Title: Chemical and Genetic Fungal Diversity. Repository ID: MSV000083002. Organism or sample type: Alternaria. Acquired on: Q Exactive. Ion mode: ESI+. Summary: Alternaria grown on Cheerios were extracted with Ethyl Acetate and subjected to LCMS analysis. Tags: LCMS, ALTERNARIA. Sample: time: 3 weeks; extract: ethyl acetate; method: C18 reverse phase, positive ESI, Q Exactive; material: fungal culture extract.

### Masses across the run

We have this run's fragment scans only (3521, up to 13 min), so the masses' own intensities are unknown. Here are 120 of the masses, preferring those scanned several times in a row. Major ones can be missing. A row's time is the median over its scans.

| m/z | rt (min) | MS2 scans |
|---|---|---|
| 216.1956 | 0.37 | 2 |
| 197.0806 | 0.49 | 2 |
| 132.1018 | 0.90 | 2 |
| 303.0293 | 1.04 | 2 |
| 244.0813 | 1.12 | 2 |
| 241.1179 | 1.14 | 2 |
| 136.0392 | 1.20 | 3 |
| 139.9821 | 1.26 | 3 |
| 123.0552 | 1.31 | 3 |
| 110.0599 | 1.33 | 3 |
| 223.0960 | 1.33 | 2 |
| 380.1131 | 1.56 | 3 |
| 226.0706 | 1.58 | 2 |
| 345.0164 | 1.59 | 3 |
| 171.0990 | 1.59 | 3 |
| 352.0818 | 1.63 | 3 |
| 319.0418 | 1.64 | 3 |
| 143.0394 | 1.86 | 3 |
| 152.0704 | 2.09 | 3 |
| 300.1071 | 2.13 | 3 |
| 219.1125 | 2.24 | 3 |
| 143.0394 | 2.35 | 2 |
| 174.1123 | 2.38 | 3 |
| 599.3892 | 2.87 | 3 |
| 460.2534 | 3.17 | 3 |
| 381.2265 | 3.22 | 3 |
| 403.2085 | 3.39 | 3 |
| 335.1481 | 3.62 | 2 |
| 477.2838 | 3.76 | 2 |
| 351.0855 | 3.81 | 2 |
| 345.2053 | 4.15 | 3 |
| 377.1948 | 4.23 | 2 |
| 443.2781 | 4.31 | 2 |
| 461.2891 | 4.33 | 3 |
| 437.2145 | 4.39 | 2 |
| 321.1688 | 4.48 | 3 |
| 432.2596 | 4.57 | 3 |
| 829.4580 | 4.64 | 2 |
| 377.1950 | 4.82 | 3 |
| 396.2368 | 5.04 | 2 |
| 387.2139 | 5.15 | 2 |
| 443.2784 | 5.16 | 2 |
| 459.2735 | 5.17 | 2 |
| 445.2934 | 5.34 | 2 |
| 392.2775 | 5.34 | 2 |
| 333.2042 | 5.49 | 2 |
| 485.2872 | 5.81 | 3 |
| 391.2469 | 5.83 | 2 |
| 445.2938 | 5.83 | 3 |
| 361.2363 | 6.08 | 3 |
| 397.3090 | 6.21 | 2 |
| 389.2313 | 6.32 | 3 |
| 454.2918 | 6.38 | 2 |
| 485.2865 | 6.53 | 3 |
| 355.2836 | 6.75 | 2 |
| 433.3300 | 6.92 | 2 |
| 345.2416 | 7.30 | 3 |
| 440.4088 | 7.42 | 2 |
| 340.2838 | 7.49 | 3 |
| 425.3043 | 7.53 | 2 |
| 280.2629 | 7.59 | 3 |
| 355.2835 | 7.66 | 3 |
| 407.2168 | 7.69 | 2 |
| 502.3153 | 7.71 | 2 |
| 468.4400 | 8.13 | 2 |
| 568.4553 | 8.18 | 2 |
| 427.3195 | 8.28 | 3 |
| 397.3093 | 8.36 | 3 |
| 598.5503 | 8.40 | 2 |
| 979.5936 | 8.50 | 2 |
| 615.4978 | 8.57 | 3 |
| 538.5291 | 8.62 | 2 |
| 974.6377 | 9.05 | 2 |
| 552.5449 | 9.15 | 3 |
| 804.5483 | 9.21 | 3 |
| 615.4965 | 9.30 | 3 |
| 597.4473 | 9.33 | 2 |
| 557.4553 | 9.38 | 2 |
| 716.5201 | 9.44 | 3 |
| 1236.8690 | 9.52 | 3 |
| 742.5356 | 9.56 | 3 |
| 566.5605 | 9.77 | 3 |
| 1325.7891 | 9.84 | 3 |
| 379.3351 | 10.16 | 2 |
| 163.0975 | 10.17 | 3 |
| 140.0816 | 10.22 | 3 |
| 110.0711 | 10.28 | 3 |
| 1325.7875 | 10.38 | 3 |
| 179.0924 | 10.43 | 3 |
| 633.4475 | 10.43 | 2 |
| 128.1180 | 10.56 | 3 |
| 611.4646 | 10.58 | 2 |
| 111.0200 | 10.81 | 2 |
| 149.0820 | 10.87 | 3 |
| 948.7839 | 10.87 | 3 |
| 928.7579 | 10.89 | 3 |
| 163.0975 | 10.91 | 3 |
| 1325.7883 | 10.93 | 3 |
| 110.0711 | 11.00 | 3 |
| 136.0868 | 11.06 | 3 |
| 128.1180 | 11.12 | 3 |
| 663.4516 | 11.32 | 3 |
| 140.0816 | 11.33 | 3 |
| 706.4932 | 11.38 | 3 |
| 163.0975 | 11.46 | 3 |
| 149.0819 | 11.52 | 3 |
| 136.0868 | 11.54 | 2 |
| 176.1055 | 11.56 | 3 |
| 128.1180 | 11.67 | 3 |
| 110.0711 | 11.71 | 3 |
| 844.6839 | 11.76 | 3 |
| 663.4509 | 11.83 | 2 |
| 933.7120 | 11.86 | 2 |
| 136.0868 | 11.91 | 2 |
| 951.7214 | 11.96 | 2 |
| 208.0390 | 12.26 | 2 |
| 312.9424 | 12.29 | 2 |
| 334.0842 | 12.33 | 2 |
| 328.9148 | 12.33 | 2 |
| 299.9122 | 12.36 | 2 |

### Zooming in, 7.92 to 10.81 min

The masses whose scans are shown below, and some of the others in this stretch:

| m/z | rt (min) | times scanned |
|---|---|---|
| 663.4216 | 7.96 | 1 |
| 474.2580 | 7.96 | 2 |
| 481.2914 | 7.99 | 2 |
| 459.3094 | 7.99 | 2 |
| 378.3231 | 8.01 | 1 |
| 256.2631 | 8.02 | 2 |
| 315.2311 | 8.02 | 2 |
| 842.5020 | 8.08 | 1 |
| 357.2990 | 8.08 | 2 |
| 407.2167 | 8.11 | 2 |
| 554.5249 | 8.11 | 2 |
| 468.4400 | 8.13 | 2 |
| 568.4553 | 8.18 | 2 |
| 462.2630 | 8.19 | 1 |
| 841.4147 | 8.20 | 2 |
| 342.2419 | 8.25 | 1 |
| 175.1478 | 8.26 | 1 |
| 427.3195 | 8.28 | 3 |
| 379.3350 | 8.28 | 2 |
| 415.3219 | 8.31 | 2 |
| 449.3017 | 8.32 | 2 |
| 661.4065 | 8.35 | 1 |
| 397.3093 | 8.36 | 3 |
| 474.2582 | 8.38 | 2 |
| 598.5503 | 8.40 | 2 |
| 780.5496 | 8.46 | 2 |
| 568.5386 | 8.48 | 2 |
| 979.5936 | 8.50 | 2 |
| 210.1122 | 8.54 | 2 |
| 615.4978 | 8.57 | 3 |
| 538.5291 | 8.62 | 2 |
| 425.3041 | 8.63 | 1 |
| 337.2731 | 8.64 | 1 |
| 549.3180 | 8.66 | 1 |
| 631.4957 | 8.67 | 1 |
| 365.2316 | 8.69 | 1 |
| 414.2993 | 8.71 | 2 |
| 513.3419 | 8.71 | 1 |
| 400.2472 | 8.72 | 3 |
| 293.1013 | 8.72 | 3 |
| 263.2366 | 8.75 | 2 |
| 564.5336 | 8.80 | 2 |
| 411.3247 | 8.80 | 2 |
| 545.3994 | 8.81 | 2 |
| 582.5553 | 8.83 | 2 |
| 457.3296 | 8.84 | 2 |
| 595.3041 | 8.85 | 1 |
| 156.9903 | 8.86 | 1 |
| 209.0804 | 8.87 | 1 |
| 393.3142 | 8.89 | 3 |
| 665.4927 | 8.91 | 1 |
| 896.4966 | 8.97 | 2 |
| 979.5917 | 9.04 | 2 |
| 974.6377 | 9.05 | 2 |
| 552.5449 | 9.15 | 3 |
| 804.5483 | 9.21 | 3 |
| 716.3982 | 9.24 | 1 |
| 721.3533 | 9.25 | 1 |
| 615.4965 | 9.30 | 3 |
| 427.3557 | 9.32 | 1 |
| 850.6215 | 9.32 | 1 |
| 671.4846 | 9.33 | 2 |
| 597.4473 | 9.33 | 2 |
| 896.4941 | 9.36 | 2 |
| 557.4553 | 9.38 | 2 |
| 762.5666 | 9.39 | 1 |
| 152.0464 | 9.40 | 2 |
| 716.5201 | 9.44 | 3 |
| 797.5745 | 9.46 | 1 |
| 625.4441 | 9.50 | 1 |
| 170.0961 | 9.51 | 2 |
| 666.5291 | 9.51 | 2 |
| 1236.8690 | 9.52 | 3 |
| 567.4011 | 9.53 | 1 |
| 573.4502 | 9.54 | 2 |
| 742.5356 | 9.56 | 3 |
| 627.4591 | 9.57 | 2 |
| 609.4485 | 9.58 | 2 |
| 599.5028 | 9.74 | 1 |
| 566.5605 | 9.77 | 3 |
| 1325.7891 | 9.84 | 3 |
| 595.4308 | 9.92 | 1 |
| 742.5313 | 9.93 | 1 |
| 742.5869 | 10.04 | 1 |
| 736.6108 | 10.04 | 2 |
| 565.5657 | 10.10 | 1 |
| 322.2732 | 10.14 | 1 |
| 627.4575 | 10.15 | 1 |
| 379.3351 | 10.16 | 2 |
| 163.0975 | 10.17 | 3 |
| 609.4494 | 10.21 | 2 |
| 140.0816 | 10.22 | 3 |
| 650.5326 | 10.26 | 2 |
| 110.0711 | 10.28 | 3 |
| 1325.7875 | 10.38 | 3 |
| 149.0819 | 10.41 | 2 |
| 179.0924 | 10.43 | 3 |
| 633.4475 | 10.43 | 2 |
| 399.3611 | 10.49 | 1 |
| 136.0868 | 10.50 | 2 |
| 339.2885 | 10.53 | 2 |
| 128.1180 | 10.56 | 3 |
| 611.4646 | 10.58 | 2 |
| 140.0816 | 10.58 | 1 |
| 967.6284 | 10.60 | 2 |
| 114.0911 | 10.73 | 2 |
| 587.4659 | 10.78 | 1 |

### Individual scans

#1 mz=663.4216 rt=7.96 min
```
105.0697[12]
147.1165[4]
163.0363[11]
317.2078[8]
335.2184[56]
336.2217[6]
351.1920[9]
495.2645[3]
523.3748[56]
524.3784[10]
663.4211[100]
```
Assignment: Ion formula probably C39H60NaO7+. Another ion of the same compound would help confirm this. Estimated probability 0.73.

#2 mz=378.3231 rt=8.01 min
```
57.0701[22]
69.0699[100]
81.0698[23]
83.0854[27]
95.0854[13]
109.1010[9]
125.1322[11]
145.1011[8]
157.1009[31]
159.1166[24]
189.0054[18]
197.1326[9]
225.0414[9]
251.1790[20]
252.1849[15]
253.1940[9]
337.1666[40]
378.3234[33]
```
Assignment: Ion formula probably C28H41+. What was isolated is the M+1 isotope of that ion. Estimated probability 0.54.

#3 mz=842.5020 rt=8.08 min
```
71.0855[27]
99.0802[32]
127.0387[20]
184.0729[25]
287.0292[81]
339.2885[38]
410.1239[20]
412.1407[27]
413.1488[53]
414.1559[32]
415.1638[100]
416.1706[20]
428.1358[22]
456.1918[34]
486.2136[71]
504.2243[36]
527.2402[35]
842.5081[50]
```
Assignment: Low-mass fragments fit 127.0387 C6H7O3+, 99.0802 C6H11O+, 71.0855 C5H11+.

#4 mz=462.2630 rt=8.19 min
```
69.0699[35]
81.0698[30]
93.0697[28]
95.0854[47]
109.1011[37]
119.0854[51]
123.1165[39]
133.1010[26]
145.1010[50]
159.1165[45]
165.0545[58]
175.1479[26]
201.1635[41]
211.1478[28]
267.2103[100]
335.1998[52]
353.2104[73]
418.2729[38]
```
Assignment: Precursor loses CO2 to 418.2729. Ion C29H36NO4+, likely [M+H]+ of C29H35NO4; structure open. A better scan would help confirm this. Estimated probability 0.86.
Chance of each structure for C29H35NO4 [M+H]+: Xenoacremone H, C=CC1C=CC2C3CC(C)CC(C)C3C3Oc4ccc(cc4)CC4(O)CC(C(=O)N4)C(=O)C1C23: 0.16 | C=CC1C=CC2C3C(Oc4ccc(cc4)CC4(O)CC(C(=O)N4)C(=O)C13)C1CCC(C)CC21C: 0.05 | Hirsutellone E, CC=CC1C=CC2C3CC(C)CCC3C3Oc4ccc(cc4)CC4(O)CC(C(=O)N4)C(=O)C1C23: 0.04 | something else: 0.75

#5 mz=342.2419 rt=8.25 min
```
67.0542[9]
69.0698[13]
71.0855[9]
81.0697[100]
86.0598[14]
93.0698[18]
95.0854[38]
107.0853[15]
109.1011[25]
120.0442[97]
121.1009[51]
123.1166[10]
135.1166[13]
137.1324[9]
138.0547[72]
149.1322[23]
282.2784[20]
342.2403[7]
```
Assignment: Fragments: 138.0547 C7H8NO2+, 120.0442 C7H6NO+, 81.0697 C6H9+. Tentatively CC(C)=CCCC(C)=CCCC(C)=CCOC(=O)c1ccccc1N or a related isomer (C22H31NO2, [M+H]+). Estimated probability 0.51. Class: Prenol lipids.
Chance of each structure for C22H31NO2 [M+H]+: CC(C)=CCCC(C)=CCCC(C)=CCOC(=O)c1ccccc1N: 0.37 | CC(C)=CCCC(C)=CCCC(C)=CCNc1ccccc1C(=O)O: 0.06 | CC(C)=CCCC(C)=CCCC(C)=CCNc1ccc(C(=O)O)cc1: 0.04 | something else: 0.53

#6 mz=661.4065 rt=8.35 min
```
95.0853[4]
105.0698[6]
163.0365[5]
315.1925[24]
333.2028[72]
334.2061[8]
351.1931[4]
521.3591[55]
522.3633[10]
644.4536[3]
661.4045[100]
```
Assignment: Assigned ions: 521.3591 C32H50NaO4+, 333.2028 C18H30NaO4+, 315.1925 C18H28NaO3+, 105.0698 C8H9+. Ion C39H58NaO7+, likely [M+Na]+ of C39H58O7; structure open. Estimated probability 0.78.

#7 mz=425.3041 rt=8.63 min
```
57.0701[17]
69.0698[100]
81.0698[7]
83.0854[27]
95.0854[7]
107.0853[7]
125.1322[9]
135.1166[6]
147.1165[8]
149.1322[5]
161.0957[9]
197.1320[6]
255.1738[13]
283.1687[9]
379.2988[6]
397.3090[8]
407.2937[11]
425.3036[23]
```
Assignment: Ion formula C28H41O3+; adduct and structure open. Estimated probability 0.99.

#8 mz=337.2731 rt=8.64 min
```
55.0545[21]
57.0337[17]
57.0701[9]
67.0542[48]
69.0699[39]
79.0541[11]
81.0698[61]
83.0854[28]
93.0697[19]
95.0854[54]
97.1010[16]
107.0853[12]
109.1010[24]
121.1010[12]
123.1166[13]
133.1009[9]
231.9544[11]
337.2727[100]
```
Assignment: Fragment formulas: 95.0854 C7H11+, 81.0698 C6H9+, 67.0542 C5H7+. Ion formula C21H37O3+; adduct and structure open. Estimated probability 1.00.

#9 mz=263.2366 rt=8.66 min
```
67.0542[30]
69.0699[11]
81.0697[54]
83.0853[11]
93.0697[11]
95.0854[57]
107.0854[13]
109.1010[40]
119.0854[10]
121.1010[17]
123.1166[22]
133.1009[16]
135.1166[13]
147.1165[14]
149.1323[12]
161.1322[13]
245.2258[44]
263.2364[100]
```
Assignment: Assigned ions: 95.0854 C7H11+, 81.0697 C6H9+. Ion formula C18H31O+; adduct and structure open. Estimated probability 1.00. Class: Fatty Acyls. Possibly formed in the source.

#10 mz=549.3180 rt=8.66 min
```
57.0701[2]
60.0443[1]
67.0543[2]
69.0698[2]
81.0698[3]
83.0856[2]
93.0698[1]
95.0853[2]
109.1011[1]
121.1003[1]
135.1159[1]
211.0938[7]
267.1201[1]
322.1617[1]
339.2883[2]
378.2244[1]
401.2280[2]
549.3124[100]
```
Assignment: Low-mass fragments fit 95.0853 C7H11+, 83.0856 C6H11+, 81.0698 C6H9+, 69.0698 C5H9+, 67.0543 C5H7+.

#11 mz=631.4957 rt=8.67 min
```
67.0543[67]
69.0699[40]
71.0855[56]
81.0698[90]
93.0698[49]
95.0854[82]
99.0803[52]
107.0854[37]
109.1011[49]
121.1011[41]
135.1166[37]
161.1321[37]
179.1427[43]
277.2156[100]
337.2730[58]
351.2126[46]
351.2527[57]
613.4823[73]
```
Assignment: Low-mass fragments fit 99.0803 C6H11O+, 95.0854 C7H11+, 81.0698 C6H9+, 71.0855 C5H11+, 67.0543 C5H7+.

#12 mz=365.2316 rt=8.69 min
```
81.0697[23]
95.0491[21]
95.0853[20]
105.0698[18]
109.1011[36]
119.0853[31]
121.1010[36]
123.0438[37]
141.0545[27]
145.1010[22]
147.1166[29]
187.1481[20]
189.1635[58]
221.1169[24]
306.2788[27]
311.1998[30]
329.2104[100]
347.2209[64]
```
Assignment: Assigned product ions: 347.2209 C21H31O4+, 329.2104 C21H29O3+, 189.1635 C14H21+, 123.0438 C7H7O2+, 119.0853 C9H11+, 109.1011 C8H13+. Ion formula C21H33O5+; adduct and structure open. Estimated probability 1.00.

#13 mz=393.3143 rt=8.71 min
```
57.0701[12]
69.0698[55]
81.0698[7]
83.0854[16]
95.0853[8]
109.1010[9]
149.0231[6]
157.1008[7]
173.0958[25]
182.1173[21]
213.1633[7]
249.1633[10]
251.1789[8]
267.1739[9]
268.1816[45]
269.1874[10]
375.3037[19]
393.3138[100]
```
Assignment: Assigned ions: 375.3037 C28H39+, 173.0958 C12H13O+, 69.0698 C5H9+. Ion formula C28H41O+; adduct and structure open. Estimated probability 0.95.

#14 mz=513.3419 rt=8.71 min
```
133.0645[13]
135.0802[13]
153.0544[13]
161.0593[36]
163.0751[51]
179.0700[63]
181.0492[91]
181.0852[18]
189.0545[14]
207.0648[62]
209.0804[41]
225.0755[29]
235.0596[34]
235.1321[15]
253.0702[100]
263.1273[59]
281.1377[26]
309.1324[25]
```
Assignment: Ion C28H49O8+, likely [M+H]+ of C28H48O8; structure open. Estimated probability 0.85.

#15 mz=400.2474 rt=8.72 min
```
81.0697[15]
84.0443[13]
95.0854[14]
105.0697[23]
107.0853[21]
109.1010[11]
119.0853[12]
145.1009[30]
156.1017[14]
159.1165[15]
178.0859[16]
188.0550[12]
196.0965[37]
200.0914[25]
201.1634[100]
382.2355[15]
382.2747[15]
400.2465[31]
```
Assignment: C24H33NO4, [M+H]+: Altersetin or an isomer (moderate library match). C1(=C(O)C2(C)C(C=CC=CC)C=CC3CC(C)CCC32)C(=O)C(C(C)O)N=C1O Alternative with the same formula: CC=CC=CC1C=CC2CC(C)CCC2C1(C)C(=O)c1c(O)[nH]c(C(C)O)c1O. Compound class: Organoheterocyclic compounds / Pyrrolines.

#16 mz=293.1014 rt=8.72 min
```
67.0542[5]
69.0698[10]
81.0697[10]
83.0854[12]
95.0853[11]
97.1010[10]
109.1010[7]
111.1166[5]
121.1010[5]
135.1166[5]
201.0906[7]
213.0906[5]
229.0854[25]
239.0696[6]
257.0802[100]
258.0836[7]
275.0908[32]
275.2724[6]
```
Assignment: Fragment formulas: 275.0908 C15H15O5+, 257.0802 C15H13O4+. Level 3: C15H16O6 | [M+H]+ | Altenuene or isomer | COc1cc(O)c2c(c1)C1=CC(O)C(O)CC1(C)OC2=O

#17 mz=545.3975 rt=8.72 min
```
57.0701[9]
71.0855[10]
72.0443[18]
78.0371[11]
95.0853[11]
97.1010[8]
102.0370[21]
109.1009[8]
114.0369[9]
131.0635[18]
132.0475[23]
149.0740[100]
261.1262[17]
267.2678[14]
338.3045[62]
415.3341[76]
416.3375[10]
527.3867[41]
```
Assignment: Ion C29H57N2O5S+, likely [M+H]+ of C29H56N2O5S; structure open. Estimated probability 0.96. Class: Fatty Acyls.
Chance of each structure for C29H56N2O5S [M+H]+: CCCCCCCCCCCCCCCCCC(=O)SCCNC(=O)CCNC(=O)C(O)C(C)(C)CO (in silico): 0.21 | something else: 0.79

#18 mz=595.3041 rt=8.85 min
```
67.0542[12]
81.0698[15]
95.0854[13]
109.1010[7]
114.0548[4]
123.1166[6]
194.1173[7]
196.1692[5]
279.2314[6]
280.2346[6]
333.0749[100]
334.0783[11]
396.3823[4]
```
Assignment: Low-mass fragments fit 123.1166 C9H15+, 109.1010 C8H13+, 95.0854 C7H11+, 81.0698 C6H9+, 67.0542 C5H7+. Formula candidates: C30H47N2O8S+, score 0.14.

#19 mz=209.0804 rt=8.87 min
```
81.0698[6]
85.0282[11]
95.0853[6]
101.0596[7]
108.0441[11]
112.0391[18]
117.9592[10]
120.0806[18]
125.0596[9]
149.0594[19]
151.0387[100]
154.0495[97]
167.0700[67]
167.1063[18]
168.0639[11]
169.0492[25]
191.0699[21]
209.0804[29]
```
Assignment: Precursor loses H2O to 191.0699, C2H2O to 167.0700, C2H4O2 to 149.0594. Low-mass fragments fit 169.0492 C8H9O4+, 154.0495 C7H8NO3+, 125.0596 C7H9O2+, 101.0596 C5H9O2+, 85.0282 C4H5O2+.

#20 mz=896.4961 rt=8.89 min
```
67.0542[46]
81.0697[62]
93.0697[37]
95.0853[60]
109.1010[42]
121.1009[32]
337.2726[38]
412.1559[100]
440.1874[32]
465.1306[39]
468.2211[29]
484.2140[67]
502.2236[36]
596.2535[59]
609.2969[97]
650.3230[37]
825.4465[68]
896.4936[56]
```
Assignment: Low-mass fragments fit 109.1010 C8H13+, 95.0853 C7H11+, 93.0697 C7H9+, 81.0697 C6H9+, 67.0542 C5H7+.

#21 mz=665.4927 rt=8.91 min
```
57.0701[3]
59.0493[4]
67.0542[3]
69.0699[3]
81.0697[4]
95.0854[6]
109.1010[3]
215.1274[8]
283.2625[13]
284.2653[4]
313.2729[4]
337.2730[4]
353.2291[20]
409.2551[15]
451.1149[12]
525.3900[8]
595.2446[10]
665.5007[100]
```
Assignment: Low-mass fragments fit 109.1010 C8H13+, 95.0854 C7H11+, 81.0697 C6H9+, 59.0493 C3H7O+, 57.0701 C4H9+.

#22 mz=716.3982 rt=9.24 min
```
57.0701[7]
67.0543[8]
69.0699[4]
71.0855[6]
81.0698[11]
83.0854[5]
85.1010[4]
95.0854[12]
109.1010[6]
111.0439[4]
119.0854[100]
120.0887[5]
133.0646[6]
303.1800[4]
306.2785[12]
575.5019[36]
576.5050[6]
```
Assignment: Low-mass fragments fit 119.0854 C9H11+, 95.0854 C7H11+, 81.0698 C6H9+, 67.0543 C5H7+, 57.0701 C4H9+.

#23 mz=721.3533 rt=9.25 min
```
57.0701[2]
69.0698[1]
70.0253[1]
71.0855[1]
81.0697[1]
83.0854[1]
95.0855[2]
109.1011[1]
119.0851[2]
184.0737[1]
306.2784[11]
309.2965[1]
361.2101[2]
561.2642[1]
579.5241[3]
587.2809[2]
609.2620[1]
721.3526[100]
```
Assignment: Low-mass fragments fit 119.0851 C9H11+, 109.1011 C8H13+, 95.0855 C7H11+, 81.0697 C6H9+, 57.0701 C4H9+.

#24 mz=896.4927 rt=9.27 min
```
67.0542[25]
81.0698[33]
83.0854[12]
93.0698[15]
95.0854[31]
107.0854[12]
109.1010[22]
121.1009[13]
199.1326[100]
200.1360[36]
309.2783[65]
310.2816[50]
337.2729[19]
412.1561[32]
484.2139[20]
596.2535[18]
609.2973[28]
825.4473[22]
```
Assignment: Low-mass fragments fit 109.1010 C8H13+, 95.0854 C7H11+, 93.0698 C7H9+, 81.0698 C6H9+, 67.0542 C5H7+.

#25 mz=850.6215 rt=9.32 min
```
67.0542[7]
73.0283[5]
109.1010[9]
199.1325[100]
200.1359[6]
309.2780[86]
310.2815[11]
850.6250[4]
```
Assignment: Low-mass fragments fit 109.1010 C8H13+, 67.0542 C5H7+.

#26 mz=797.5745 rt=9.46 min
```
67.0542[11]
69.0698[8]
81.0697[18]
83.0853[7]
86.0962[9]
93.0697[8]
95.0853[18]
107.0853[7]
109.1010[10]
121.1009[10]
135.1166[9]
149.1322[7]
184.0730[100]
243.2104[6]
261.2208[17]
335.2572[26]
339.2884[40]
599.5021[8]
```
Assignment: Ion formula probably C42H83N2NaO8P+. Another ion of the same compound would help confirm this. Estimated probability 0.53.

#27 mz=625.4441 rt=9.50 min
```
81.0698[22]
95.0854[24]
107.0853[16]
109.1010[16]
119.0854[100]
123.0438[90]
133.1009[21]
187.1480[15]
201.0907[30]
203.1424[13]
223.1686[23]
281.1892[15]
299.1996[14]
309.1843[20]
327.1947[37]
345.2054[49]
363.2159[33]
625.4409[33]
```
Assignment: Low-mass fragments fit 133.1009 C10H13+, 123.0438 C7H7O2+, 119.0854 C9H11+, 95.0854 C7H11+, 81.0698 C6H9+. Formula candidates: C39H61O6+, score 0.67. Top candidate: [M+H]+ of C39H60O6.

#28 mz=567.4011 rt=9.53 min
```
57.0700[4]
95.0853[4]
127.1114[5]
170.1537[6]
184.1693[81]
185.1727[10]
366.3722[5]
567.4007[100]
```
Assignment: Low-mass fragments fit 170.1537 C10H20NO+, 127.1114 C8H15O+, 95.0853 C7H11+, 57.0700 C4H9+.

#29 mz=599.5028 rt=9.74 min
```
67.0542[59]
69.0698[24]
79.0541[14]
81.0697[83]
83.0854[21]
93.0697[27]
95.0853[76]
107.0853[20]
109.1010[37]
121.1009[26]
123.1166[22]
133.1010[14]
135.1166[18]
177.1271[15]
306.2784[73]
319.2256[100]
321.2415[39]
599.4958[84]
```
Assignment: Low-mass fragments fit 109.1010 C8H13+, 95.0853 C7H11+, 93.0697 C7H9+, 81.0697 C6H9+, 67.0542 C5H7+. Formula candidates: C39H67O4+, score 0.76. Top candidate: [M+H]+ of C39H66O4.

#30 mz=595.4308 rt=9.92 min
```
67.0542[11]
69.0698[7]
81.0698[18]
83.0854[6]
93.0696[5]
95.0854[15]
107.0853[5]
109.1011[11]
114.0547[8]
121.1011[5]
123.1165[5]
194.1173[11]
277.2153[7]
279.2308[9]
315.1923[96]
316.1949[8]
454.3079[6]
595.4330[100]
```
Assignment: Ion formula probably C36H60NaO5+. Another ion of the same compound would help confirm this. Estimated probability 0.56.

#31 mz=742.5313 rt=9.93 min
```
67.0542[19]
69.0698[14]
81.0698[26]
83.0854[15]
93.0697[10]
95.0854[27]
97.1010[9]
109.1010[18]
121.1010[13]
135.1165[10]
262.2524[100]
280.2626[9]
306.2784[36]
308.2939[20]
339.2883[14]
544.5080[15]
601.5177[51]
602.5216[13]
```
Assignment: Low-mass fragments fit 109.1010 C8H13+, 95.0854 C7H11+, 83.0854 C6H11+, 81.0698 C6H9+, 67.0542 C5H7+.

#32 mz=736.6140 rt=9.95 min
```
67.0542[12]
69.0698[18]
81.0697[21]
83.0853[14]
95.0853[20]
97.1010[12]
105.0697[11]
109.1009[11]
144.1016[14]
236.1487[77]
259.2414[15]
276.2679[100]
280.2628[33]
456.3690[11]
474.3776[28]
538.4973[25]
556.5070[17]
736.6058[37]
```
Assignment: Low-mass fragments fit 144.1016 C7H14NO2+, 95.0853 C7H11+, 83.0853 C6H11+, 81.0697 C6H9+, 69.0698 C5H9+.

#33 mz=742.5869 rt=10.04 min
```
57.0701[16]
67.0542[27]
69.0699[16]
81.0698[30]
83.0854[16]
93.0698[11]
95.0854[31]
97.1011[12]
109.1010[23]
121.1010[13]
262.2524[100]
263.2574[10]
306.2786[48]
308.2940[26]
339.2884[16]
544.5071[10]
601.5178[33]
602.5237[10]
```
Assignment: Low-mass fragments fit 109.1010 C8H13+, 95.0854 C7H11+, 81.0698 C6H9+, 67.0542 C5H7+, 57.0701 C4H9+.

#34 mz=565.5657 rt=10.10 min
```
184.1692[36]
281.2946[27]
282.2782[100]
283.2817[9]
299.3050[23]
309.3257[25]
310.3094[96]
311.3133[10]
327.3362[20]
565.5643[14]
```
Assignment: Likely N-[2-(hexadecanoylamino)ethyl]octadecanamide, CCCCCCCCCCCCCCCCCC(=O)NCCNC(=O)CCCCCCCCCCCCCCC or a close isomer (C36H72N2O2, [M+H]+). Estimated probability 0.73. Class: Fatty Acyls.

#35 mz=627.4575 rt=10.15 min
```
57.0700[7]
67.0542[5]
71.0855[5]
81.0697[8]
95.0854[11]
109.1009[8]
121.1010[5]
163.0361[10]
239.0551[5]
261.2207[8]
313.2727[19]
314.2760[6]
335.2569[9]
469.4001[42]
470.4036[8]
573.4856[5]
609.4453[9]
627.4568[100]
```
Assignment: Ion C37H64NaO6+, likely [M+Na]+ of C37H64O6; structure open. Another ion of the same compound would help confirm this. Estimated probability 0.87.

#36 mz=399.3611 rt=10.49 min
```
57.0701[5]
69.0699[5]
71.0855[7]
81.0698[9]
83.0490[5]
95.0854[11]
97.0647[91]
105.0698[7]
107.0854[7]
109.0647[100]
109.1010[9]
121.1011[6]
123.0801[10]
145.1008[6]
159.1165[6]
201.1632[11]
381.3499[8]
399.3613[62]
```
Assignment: [M+H]+ of C28H46O; best candidate, uncertain: campest-4-en-3-one, CC(C)C(C)CCC(C)C1CCC2C3CCC4=CC(=O)CCC4(C)C3CCC12C. Estimated probability 0.69. Class: Steroids and steroid derivatives.
Chance of each structure for C28H46O [M+H]+: campest-4-en-3-one, CC(C)C(C)CCC(C)C1CCC2C3CCC4=CC(=O)CCC4(C)C3CCC12C: 0.69 | CCC(C)CCCC(C)C1CCC2C3CCC4=CC(=O)CCC4(C)C3CCC12C: 0.03 | something else: 0.28

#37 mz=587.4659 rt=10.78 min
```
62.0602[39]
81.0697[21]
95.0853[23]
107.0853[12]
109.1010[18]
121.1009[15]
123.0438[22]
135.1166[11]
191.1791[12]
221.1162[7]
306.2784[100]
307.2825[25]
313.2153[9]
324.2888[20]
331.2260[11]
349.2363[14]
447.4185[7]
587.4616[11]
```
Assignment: Ion formula probably C37H63O5+. A better scan would help confirm this.

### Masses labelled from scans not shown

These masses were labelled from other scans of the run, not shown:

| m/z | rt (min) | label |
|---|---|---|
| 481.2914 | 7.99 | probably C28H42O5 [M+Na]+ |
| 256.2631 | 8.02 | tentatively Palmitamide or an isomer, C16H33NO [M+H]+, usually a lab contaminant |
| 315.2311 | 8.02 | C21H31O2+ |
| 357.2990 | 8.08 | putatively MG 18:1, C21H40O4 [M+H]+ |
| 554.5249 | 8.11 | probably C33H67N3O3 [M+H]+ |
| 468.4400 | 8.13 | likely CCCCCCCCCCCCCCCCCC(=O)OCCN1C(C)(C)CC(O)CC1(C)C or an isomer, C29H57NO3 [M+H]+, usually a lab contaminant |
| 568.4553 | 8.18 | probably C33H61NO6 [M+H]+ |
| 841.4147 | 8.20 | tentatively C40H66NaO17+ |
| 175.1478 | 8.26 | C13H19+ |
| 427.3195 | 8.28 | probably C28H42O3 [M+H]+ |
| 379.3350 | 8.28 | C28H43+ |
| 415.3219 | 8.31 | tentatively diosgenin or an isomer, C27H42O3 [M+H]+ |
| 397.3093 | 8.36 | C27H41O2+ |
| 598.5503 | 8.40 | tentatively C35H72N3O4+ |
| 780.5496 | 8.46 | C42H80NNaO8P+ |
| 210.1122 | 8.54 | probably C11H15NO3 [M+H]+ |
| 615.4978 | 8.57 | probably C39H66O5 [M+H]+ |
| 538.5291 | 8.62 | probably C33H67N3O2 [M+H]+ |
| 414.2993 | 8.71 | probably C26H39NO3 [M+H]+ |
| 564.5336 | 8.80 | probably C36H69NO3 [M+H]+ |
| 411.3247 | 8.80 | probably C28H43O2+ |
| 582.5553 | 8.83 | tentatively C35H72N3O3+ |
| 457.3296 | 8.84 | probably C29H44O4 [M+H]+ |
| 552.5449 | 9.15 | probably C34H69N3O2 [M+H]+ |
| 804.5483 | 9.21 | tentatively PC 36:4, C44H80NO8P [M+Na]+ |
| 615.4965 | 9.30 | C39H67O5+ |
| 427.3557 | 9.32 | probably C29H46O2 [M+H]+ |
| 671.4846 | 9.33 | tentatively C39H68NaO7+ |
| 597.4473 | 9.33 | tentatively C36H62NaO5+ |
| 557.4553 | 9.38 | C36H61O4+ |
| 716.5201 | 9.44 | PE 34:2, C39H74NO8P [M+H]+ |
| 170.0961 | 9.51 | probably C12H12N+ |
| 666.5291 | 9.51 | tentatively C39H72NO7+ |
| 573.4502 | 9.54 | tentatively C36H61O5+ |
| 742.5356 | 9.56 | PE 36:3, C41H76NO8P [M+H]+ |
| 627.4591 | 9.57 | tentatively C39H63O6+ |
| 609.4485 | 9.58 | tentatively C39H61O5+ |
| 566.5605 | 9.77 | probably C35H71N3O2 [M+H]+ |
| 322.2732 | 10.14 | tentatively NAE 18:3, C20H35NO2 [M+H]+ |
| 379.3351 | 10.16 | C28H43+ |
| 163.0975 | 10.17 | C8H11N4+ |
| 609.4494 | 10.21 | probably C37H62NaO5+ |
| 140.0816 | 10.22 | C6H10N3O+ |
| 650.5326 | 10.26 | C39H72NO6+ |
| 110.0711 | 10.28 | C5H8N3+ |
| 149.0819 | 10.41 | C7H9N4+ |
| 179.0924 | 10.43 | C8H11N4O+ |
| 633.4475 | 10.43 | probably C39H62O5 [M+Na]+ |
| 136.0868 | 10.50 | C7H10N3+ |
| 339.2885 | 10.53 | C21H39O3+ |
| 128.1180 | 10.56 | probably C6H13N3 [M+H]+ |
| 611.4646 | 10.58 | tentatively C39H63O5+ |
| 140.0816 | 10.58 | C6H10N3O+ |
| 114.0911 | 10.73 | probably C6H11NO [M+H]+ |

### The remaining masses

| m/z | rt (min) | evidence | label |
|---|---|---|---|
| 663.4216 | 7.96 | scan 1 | tentatively C39H60NaO7+ |
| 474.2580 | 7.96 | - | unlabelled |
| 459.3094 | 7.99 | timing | probably [M+H]+ of the molecule that gives 481.2914 (C28H42O5) |
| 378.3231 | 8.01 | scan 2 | perhaps an isotope peak of C28H41+ |
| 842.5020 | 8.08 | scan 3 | unlabelled |
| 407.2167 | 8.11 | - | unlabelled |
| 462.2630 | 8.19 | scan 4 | probably C29H35NO4 [M+H]+ |
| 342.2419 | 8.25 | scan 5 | tentatively CC(C)=CCCC(C)=CCCC(C)=CCOC(=O)c1ccccc1N or an isomer, C22H31NO2 [M+H]+ |
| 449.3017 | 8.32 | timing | probably [M+Na]+ of the molecule that gives 427.3195 (C28H42O3) |
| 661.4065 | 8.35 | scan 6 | probably C39H58O7 [M+Na]+ |
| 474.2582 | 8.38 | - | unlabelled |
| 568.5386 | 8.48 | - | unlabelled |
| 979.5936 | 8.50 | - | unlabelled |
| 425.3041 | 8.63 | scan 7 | C28H41O3+ |
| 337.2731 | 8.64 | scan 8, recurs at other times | C21H37O3+ (perhaps background, or a peak's tail) |
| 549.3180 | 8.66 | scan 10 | unlabelled |
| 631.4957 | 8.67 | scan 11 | unlabelled |
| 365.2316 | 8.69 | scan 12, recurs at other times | C21H33O5+ (perhaps background, or a peak's tail) |
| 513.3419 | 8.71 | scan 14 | probably C28H48O8 [M+H]+ |
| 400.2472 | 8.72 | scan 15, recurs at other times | tentatively Altersetin or an isomer, C24H33NO4 [M+H]+ (perhaps background, or a peak's tail) |
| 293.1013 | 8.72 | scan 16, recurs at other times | tentatively Altenuene or an isomer, C15H16O6 [M+H]+ (perhaps background, or a peak's tail) |
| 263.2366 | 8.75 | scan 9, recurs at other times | C18H31O+ (perhaps background, or a peak's tail) |
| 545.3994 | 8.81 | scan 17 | probably C29H56N2O5S [M+H]+ |
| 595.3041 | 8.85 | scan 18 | unlabelled |
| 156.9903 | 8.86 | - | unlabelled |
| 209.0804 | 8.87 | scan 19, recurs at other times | unlabelled (perhaps background, or a peak's tail) |
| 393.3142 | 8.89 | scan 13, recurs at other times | C28H41O+ (perhaps background, or a peak's tail) |
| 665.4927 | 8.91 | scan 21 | unlabelled |
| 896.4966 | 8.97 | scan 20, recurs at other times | unlabelled (perhaps background, or a peak's tail) |
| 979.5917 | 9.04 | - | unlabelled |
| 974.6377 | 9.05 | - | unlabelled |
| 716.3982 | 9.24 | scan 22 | unlabelled |
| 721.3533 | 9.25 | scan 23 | unlabelled |
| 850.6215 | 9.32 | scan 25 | unlabelled |
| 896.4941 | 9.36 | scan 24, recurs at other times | unlabelled (perhaps background, or a peak's tail) |
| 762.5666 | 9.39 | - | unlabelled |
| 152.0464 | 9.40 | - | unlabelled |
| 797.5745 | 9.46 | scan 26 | tentatively C42H83N2NaO8P+ |
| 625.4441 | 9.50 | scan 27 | unlabelled |
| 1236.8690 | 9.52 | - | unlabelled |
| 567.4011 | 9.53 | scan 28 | unlabelled |
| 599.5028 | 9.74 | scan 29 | unlabelled |
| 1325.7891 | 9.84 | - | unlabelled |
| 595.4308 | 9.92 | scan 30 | tentatively C36H60NaO5+ |
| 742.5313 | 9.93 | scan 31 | unlabelled |
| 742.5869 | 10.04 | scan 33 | unlabelled |
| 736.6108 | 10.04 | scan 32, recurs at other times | unlabelled (perhaps background, or a peak's tail) |
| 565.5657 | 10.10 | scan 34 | likely N-[2-(hexadecanoylamino)ethyl]octadecanamide or an isomer, C36H72N2O2 [M+H]+, usually a lab contaminant |
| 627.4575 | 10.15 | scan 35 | probably C37H64O6 [M+Na]+ |
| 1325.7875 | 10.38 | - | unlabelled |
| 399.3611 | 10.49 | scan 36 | tentatively campest-4-en-3-one, C28H46O [M+H]+ |
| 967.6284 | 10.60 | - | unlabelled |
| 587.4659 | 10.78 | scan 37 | tentatively C37H63O5+ |

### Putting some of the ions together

- At 7.99 min, 2 masses probably come from one molecule, C28H42O5: 481.2914 [M+Na]+ and 459.3094 [M+H]+.
- At 8.28 min, 2 masses probably come from one molecule, C28H42O3: 427.3195 [M+H]+ and 449.3017 [M+Na]+.